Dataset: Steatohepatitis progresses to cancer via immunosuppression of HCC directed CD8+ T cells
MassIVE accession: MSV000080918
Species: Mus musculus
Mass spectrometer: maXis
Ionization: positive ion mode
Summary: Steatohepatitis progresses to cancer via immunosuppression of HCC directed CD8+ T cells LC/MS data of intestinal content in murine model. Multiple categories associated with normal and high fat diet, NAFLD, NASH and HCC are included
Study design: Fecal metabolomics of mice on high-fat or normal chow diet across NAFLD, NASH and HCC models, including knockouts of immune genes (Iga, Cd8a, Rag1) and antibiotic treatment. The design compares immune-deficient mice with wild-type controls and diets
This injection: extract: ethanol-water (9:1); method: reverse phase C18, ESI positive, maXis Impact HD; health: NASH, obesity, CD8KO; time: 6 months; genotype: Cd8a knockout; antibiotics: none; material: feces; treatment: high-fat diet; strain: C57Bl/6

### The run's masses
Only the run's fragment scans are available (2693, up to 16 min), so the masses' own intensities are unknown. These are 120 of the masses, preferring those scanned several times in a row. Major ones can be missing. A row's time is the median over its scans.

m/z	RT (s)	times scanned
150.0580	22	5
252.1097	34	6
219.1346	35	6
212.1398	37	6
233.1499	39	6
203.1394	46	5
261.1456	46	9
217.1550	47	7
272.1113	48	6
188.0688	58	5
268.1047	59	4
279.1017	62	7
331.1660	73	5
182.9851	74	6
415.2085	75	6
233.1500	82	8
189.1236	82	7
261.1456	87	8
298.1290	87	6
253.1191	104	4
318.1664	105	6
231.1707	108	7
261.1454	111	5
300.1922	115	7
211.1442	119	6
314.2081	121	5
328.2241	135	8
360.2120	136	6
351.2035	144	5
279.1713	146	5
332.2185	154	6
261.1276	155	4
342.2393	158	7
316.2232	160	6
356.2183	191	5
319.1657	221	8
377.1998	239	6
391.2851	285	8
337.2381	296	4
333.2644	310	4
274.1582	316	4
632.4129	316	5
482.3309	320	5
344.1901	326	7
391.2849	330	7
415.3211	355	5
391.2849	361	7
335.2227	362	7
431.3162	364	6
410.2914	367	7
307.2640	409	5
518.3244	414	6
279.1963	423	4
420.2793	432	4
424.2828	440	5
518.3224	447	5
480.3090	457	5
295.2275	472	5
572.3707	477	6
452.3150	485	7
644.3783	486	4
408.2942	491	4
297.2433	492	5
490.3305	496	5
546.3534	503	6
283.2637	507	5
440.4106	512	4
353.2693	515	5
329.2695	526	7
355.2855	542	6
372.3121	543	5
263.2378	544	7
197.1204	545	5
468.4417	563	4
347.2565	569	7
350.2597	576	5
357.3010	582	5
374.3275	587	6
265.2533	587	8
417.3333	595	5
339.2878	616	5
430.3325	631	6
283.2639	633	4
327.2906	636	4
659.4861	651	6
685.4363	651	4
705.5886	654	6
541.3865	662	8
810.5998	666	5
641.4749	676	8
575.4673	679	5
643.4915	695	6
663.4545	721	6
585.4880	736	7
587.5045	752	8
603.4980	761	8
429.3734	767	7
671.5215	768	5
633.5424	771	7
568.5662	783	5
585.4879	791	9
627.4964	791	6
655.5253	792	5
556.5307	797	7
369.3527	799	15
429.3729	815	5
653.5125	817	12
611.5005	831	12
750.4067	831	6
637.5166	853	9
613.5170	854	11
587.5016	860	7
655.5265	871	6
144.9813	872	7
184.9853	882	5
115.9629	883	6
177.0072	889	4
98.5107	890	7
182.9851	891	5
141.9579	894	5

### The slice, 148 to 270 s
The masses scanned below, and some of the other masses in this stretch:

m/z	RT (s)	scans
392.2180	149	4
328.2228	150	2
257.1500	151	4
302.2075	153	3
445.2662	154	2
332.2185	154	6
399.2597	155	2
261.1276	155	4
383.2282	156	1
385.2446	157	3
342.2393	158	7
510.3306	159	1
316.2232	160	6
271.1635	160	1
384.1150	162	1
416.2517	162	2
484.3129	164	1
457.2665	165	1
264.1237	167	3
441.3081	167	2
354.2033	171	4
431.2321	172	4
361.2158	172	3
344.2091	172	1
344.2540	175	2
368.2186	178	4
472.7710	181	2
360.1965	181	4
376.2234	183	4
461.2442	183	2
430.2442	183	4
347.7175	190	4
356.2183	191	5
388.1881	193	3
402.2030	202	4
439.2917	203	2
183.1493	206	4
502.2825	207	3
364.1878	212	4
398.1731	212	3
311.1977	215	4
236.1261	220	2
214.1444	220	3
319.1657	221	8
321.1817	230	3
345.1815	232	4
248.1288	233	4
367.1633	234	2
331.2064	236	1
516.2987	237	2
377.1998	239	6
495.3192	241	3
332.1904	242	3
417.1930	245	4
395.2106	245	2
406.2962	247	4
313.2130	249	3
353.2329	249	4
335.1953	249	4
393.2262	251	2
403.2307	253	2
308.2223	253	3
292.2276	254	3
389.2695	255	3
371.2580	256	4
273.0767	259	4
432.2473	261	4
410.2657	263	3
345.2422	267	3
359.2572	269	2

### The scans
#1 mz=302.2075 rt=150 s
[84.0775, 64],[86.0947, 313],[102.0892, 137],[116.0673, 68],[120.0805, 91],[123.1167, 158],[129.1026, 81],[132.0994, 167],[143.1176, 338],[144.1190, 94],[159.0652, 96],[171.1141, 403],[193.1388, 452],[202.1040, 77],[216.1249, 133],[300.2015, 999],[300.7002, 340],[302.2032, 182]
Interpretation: Ion formula C14H28N3O4+; adduct and structure open. This scan alone may not settle the call. Some main peaks are unassigned, so the spectrum may be mixed.

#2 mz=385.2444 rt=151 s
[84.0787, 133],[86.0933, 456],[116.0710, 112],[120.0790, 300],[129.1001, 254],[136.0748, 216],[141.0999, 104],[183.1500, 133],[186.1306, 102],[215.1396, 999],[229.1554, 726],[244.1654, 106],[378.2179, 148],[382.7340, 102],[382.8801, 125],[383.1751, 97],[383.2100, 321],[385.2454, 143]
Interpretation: Ion formula C18H33N4O5+; adduct and structure open. This scan alone may not settle the call.

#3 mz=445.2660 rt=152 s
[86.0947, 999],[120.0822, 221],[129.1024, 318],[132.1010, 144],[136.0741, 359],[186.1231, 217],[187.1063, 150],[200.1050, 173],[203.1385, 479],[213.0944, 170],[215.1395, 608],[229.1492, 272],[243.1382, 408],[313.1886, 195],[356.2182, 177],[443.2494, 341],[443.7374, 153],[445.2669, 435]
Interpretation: Ion C20H37N4O7+, likely [M+H]+ of C20H36N4O7; structure open. This scan alone may not settle the call. (p = 0.70).
Fragment ions: 445.2669 C20H37N4O7+ (precursor) | 313.1886 C19H25N2O2+ | 243.1382 C16H19O2+ | 215.1395 C10H19N2O3+ | 203.1385 C9H19N2O3+ | 187.1063 C8H15N2O3+ | 186.1231 C8H16N3O2+ | 132.1010 C6H14NO2+ | 129.1024 C6H13N2O+

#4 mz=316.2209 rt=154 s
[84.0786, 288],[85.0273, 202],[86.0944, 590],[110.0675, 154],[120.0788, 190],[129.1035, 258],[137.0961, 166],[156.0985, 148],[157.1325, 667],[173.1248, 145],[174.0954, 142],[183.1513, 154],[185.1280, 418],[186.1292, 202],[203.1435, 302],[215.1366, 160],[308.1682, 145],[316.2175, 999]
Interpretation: No annotation.

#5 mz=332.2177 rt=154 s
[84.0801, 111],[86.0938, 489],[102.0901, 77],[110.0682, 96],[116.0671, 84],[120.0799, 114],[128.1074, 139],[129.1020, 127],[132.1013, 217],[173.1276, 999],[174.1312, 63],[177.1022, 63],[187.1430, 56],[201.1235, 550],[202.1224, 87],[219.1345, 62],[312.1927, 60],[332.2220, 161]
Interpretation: Ion C15H30N3O5+, likely [M+H]+ of C15H29N3O5; structure open. (p = 0.95). Likely class: Carboxylic acids and derivatives.
Fragment ions: 219.1345 C9H19N2O4+ | 202.1224 C13H16NO+ | 201.1235 C9H17N2O3+ | 187.1430 C9H19N2O2+ | 177.1022 C10H13N2O+ | 173.1276 C8H17N2O2+ | 132.1013 C6H14NO2+ | 129.1020 C6H13N2O+ | 128.1074 C7H14NO+ | 120.0799 C8H10N+ | 102.0901 C5H12NO+ | 84.0801 C5H10N+
Ranked candidates for C15H29N3O5 [M+H]+: 0.23 Ser-Leu-Leu, CC(C)CC(NC(=O)C(CC(C)C)NC(=O)C(N)CO)C(=O)O | 0.09 Ser-Leu-Ile, CCC(C)C(NC(=O)C(CC(C)C)NC(=O)C(N)CO)C(=O)O | 0.07 Ser-Ile-Leu, CCC(C)C(NC(=O)C(N)CO)C(=O)NC(CC(C)C)C(=O)O | 0.05 Ser-Ile-Ile, CCC(C)C(NC(=O)C(NC(=O)C(N)CO)C(C)CC)C(=O)O | 0.56 not listed

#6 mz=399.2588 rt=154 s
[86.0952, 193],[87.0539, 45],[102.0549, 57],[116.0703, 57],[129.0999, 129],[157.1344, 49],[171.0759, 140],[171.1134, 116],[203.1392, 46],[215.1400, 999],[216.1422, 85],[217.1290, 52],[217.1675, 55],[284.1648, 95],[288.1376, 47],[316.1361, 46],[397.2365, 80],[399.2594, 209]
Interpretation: Ion C19H35N4O5+, likely [M+H]+ of C19H34N4O5; structure open. This scan alone may not settle the call. (p = 0.70).
Fragment ions: 399.2594 C19H35N4O5+ (precursor) | 284.1648 C18H22NO2+ | 217.1290 C8H17N4O3+ | 215.1400 C13H17N3+• | 203.1392 C9H19N2O3+ | 171.0759 C7H11N2O3+ | 116.0703 C5H10NO2+ | 102.0549 C4H8NO2+ | 87.0539 C3H7N2O+ | 86.0952 C5H12N+

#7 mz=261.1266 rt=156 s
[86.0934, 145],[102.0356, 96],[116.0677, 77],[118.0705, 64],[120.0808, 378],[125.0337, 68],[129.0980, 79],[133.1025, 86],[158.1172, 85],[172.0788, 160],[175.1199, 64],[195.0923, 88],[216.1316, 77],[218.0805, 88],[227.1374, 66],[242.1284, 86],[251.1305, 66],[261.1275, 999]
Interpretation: Best ion formula, uncertain: C11H21N2O3S+. This scan alone may not settle the call.

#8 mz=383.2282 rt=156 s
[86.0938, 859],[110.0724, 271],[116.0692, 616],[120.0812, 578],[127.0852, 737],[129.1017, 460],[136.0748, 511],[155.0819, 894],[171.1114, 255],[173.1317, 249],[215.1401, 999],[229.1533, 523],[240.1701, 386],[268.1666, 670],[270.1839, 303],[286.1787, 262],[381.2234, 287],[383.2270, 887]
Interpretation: Ion C18H31N4O5+, likely [M+H]+ of C18H30N4O5; structure open. (p = 0.81).
Fragment ions: 383.2270 C18H31N4O5+ (precursor) | 286.1787 C16H22N4O+• | 270.1839 C16H22N4+• | 240.1701 C12H22N3O2+ | 229.1533 C11H21N2O3+ | 215.1401 C13H17N3+• | 173.1317 C13H17+ | 171.1114 C8H15N2O2+ | 155.0819 C7H11N2O2+ | 136.0748 C8H10NO+ | 129.1017 C6H13N2O+ | 127.0852 C6H11N2O+ | 120.0812 C8H10N+

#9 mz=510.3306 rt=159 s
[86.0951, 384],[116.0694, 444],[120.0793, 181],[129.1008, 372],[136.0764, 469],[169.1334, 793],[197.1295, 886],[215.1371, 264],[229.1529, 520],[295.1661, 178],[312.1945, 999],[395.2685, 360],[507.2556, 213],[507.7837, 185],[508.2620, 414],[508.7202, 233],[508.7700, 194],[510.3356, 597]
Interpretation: Small ions: 169.1334 C9H17N2O+, 116.0694 C5H10NO2+, 86.0951 C5H12N+.

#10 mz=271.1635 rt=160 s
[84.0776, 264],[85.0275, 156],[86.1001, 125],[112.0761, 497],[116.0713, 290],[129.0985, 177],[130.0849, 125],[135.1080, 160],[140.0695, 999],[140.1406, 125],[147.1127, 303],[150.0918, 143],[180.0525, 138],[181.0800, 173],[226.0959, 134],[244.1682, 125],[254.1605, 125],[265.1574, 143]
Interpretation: Ion formula C13H23N2O4+; adduct and structure open. This scan alone may not settle the call.

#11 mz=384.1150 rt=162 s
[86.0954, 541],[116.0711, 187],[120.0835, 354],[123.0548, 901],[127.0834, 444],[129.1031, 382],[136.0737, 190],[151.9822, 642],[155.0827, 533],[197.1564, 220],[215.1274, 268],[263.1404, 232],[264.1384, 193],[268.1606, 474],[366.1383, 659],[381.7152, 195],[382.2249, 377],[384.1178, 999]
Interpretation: Small ions: 116.0711 C5H10NO2+, 86.0954 C5H12N+.

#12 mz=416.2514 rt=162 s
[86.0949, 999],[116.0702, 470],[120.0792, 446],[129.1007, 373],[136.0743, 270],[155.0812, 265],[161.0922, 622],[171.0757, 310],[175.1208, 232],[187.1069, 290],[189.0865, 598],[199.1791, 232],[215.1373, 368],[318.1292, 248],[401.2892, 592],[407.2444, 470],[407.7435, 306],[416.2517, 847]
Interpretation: Small ions: 116.0702 C5H10NO2+.

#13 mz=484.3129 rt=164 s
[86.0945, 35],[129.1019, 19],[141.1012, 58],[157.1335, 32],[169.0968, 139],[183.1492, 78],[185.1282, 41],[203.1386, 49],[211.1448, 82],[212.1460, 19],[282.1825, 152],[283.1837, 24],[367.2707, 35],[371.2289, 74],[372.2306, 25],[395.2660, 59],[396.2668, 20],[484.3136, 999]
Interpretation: Ion C23H42N5O6+, likely [M+H]+ of C23H41N5O6; structure open. (p = 0.94).
Fragment ions: 484.3136 C23H42N5O6+ (precursor) | 282.1825 C16H26O4+• | 203.1386 C9H19N2O3+ | 185.1282 C9H17N2O2+ | 183.1492 C10H19N2O+ | 169.0968 C8H13N2O2+ | 157.1335 C8H17N2O+ | 141.1012 C7H13N2O+ | 129.1019 C6H13N2O+
Ranked candidates for C23H41N5O6 [M+H]+: 0.09 CCC(C)C(N)C(=O)N1CCCC1C(=O)NC(C)C(=O)NC(C(=O)NC(C)C(=O)O)C(C)CC (in silico) | 0.03 CCC(C)C(NC(=O)C(C)NC(=O)C1CCCN1C(=O)C(N)CC(C)C)C(=O)NC(C)C(=O)O (in silico) | 0.88 not listed

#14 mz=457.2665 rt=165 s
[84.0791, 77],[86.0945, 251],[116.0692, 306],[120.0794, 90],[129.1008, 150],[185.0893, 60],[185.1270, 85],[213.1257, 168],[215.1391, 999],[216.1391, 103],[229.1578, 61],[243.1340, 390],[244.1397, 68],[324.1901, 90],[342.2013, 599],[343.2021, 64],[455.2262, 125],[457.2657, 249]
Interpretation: Ion C21H37N4O7+, likely [M+H]+ of C21H36N4O7; structure open. (p = 0.96). Likely class: Carboxylic acids and derivatives.
Fragment ions: 457.2657 C21H37N4O7+ (precursor) | 342.2013 C16H28N3O5+ | 324.1901 C16H26N3O4+ | 243.1340 C11H19N2O4+ | 229.1578 C16H21O+ | 215.1391 C10H19N2O3+ | 213.1257 C15H17O+ | 185.1270 C9H17N2O2+ | 129.1008 C6H13N2O+ | 120.0794 C8H10N+ | 116.0692 C5H10NO2+
Ranked candidates for C21H36N4O7 [M+H]+: 0.07 CC(C)CC(NC(=O)C(N)CCC(=O)O)C(=O)NC(C(=O)N1CCCC1C(=O)O)C(C)C (in silico) | 0.06 CCC(C)C(NC(=O)C(N)CCC(=O)O)C(=O)NC(C(=O)N1CCCC1C(=O)O)C(C)C (in silico) | 0.87 not listed

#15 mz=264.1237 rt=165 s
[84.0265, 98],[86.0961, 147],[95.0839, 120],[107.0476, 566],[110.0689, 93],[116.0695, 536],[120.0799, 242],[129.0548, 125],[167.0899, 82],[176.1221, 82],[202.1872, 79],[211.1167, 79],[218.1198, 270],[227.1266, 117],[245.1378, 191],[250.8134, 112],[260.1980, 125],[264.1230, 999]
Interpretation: Ion C14H18NO4+, likely [M+H]+ of C14H17NO4; structure open.

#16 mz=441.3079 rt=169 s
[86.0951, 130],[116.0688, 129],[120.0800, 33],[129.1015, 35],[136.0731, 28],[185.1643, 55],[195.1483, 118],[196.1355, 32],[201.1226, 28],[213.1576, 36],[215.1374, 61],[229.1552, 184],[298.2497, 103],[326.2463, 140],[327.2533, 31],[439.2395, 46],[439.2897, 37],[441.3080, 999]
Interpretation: Ion C22H41N4O5+, likely [M+H]+ of C22H40N4O5; structure open. (p = 0.91).
Fragment ions: 441.3080 C22H41N4O5+ (precursor) | 326.2463 C20H30N4+• | 229.1552 C11H21N2O3+ | 215.1374 C10H19N2O3+ | 213.1576 C11H21N2O2+ | 201.1226 C9H17N2O3+ | 195.1483 C11H19N2O+ | 185.1643 C10H21N2O+ | 129.1015 C6H13N2O+ | 120.0800 C8H10N+ | 86.0951 C5H12N+

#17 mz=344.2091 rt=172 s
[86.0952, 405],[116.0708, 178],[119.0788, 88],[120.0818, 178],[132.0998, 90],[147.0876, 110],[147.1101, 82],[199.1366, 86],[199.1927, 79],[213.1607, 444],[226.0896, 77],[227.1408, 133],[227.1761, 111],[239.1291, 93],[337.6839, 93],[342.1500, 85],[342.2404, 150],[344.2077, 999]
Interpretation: Small ions: 116.0708 C5H10NO2+, 86.0952 C5H12N+.

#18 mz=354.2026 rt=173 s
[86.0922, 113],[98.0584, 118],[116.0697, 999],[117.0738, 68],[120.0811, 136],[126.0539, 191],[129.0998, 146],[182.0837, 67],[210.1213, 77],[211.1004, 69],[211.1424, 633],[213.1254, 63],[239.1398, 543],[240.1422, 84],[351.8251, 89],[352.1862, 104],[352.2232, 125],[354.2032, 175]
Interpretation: Ion C17H28N3O5+, likely [M+H]+ of C17H27N3O5; structure open. (p = 0.93). Likely class: Carboxylic acids and derivatives.
Fragment ions: 354.2032 C17H28N3O5+ (precursor) | 239.1398 C15H17N3+• | 213.1254 C15H17O+ | 211.1424 C11H19N2O2+ | 126.0539 C6H8NO2+ | 120.0811 C8H10N+ | 116.0697 C5H10NO2+
Ranked candidates for C17H27N3O5 [M+H]+: 0.12 CCC(C)C(NC(=O)C1CCCN1C=O)C(=O)N1CCCC1C(=O)O (in silico) | 0.06 CC(C)CC(NC(=O)C1CCCN1C=O)C(=O)N1CCCC1C(=O)O (in silico) | 0.82 not listed

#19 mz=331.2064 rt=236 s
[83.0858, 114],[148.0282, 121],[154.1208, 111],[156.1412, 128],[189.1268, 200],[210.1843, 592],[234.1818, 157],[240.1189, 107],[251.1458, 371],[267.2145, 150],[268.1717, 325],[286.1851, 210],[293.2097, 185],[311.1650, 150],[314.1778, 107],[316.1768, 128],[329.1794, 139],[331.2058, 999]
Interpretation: Ranked ion formulas (unconfirmed): C16H31N2O3S+ 0.12. Precursor loses NH3 to 314.1778, CH3NO to 286.1851. Small ions: 83.0858 C6H11+.

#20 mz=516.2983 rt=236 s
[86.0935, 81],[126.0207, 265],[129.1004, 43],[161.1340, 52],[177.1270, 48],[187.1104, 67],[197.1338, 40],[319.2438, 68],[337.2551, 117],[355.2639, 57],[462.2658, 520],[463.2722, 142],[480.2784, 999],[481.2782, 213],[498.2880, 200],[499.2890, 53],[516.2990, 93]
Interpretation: Tentative: taurohyocholic acid (C26H45NO7S, [M+H]+), CC(CCC(=O)NCCS(=O)(=O)O)C1CCC2C3C(O)C(O)C4CC(O)CCC4(C)C3CCC12C, or a close isomer.
Fragment ions: 516.2990 C26H46NO7S+ (precursor) | 498.2880 C26H44NO6S+ loss of H2O | 480.2784 C26H42NO5S+ loss of 2 H2O | 463.2722 C23H43O7S+ loss of C3H3N | 462.2658 C26H40NO4S+ loss of 3 H2O | 319.2438 C21H35S+ | 126.0207 C2H8NO3S+

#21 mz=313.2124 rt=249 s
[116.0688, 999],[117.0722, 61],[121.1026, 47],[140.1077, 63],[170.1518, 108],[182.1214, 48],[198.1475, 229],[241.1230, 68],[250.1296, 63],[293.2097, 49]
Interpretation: Best ion formula, uncertain: C16H29N2O4+. This scan alone may not settle the call. Some main peaks are unassigned, so the spectrum may be mixed.

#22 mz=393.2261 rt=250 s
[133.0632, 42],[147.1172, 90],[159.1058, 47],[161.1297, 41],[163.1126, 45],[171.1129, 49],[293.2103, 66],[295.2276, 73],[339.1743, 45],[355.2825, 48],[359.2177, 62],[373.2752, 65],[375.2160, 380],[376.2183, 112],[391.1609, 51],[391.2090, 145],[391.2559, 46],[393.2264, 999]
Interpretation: Small ions: 147.1172 C11H15+.

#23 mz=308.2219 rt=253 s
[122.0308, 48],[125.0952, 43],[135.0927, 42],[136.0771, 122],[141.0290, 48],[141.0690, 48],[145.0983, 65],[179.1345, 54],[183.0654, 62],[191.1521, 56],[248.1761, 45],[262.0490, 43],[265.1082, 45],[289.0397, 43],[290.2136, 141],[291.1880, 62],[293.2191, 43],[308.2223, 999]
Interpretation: Best ion formula, uncertain: C18H30NO3+. This scan alone may not settle the call.

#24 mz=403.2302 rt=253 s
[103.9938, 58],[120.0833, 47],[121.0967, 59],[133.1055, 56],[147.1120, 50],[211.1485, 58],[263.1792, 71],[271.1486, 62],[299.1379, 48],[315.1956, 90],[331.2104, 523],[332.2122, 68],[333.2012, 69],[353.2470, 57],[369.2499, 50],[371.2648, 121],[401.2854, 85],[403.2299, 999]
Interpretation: Ion C24H35O3S+, likely [M+H]+ of C24H34O3S; structure open.

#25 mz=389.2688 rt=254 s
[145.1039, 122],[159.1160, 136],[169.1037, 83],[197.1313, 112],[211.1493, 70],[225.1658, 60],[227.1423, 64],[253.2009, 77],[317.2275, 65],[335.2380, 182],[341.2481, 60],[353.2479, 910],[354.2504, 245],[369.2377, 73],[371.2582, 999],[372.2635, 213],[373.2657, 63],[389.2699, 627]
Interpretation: Ion formula C24H37O4+; adduct and structure open. (p = 1.00). Likely class: Steroids and steroid derivatives.
Fragment ions: 389.2699 C24H37O4+ (precursor) | 371.2582 C24H35O3+ loss of H2O | 353.2479 C24H33O2+ loss of 2 H2O | 341.2481 C23H33O2+ loss of CH4O2 | 227.1423 C16H19O+ | 197.1313 C15H17+ | 159.1160 C12H15+
Ranked candidates: 0.04 3beta-Hydroxy-11-oxo-5beta-chol-8-en-24-oic Acid, CC(CCC(=O)O)C1CCC2C3=C(C(=O)CC21C)C1(C)CCC(O)CC1CC3 as [M+H]+ | 0.04 3,12-Diketocholanic acid, CC(CCC(=O)O)C1CCC2C3CCC4CC(=O)CCC4(C)C3CC(=O)C12C as [M+H]+ | 0.03 3beta,7alpha,12alpha-Trihydroxychol-5-en-24-oic Acid, CC(CCC(=O)O)C1CCC2C3C(O)C=C4CC(O)CCC4(C)C3CC(O)C12C as [M+H-H2O]+ | 0.89 not listed

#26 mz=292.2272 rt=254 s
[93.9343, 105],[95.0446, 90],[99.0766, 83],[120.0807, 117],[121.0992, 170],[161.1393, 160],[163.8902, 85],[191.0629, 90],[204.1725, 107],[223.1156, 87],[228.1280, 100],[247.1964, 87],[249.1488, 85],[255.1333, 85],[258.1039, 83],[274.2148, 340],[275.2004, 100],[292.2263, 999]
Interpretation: Ion formula C18H30NO2+; adduct and structure open.

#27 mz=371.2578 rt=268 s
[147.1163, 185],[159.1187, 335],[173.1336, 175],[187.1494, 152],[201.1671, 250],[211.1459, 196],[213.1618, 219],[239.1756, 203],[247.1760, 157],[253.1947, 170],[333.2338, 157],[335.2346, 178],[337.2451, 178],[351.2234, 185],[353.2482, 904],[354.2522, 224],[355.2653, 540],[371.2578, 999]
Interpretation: Ion formula C24H35O3+; adduct and structure open.

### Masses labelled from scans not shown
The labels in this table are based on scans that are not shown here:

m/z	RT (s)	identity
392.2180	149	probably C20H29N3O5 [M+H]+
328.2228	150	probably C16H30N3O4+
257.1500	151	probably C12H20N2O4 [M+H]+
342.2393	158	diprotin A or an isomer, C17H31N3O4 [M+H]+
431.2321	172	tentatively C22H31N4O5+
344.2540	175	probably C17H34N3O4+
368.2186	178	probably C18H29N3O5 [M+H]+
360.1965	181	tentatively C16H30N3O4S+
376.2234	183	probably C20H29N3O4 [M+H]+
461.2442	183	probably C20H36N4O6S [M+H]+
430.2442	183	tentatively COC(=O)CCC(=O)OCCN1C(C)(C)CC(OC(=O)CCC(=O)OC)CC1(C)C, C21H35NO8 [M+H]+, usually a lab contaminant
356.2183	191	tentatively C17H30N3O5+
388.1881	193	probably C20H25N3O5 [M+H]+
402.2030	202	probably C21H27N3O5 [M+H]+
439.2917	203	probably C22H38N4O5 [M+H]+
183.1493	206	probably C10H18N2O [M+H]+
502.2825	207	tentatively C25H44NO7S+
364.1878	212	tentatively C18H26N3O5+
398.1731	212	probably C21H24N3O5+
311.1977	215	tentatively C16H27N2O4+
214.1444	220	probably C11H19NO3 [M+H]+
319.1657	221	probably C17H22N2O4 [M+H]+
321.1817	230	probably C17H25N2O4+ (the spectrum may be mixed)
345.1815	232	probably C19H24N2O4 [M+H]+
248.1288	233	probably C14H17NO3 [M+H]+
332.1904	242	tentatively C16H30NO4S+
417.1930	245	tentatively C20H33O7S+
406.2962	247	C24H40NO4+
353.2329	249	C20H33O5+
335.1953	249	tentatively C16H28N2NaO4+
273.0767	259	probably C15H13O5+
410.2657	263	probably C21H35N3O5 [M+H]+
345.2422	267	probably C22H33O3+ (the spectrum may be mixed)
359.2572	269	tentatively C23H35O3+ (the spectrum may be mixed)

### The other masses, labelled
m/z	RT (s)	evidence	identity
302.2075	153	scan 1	probably C14H28N3O4+ (the spectrum may be mixed)
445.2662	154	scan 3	probably C20H36N4O7 [M+H]+
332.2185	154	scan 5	probably C15H29N3O5 [M+H]+
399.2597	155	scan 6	probably C19H34N4O5 [M+H]+
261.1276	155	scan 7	tentatively C11H21N2O3S+
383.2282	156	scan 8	probably C18H30N4O5 [M+H]+
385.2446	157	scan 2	probably C18H33N4O5+
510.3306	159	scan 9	unassigned
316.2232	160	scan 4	unassigned
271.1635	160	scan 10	probably C13H23N2O4+
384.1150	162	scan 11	unassigned
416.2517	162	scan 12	unassigned
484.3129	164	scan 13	probably C23H41N5O6 [M+H]+
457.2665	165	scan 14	probably C21H36N4O7 [M+H]+
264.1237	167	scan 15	probably C14H17NO4 [M+H]+
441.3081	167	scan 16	probably C22H40N4O5 [M+H]+
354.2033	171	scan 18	probably C17H27N3O5 [M+H]+
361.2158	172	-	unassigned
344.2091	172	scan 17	unassigned
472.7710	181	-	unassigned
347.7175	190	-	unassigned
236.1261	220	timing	probably [M+Na]+ of the molecule that gives 214.1444 (C11H19NO3)
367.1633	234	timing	probably [M+Na]+ of the molecule that gives 345.1815 (C19H24N2O4)
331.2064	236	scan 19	unassigned
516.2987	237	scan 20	tentatively taurohyocholic acid or an isomer, C26H45NO7S [M+H]+
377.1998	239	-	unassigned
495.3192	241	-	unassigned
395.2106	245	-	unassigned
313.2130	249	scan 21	tentatively C16H29N2O4+ (the spectrum may be mixed)
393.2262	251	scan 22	unassigned
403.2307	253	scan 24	probably C24H34O3S [M+H]+
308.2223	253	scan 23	tentatively C18H30NO3+
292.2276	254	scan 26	probably C18H30NO2+
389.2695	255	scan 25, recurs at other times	C24H37O4+ (perhaps background, or a peak's tail)
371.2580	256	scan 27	probably C24H35O3+
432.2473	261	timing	probably [M+Na]+ of the molecule that gives 410.2657 (C21H35N3O5)

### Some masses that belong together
- At 220 s, 2 masses probably come from one molecule, C11H19NO3: 214.1444 [M+H]+ and 236.1261 [M+Na]+.
- At 232 s, 2 masses probably come from one molecule, C19H24N2O4: 345.1815 [M+H]+ and 367.1633 [M+Na]+.
- At 263 s, 2 masses probably come from one molecule, C21H35N3O5: 410.2657 [M+H]+ and 432.2473 [M+Na]+.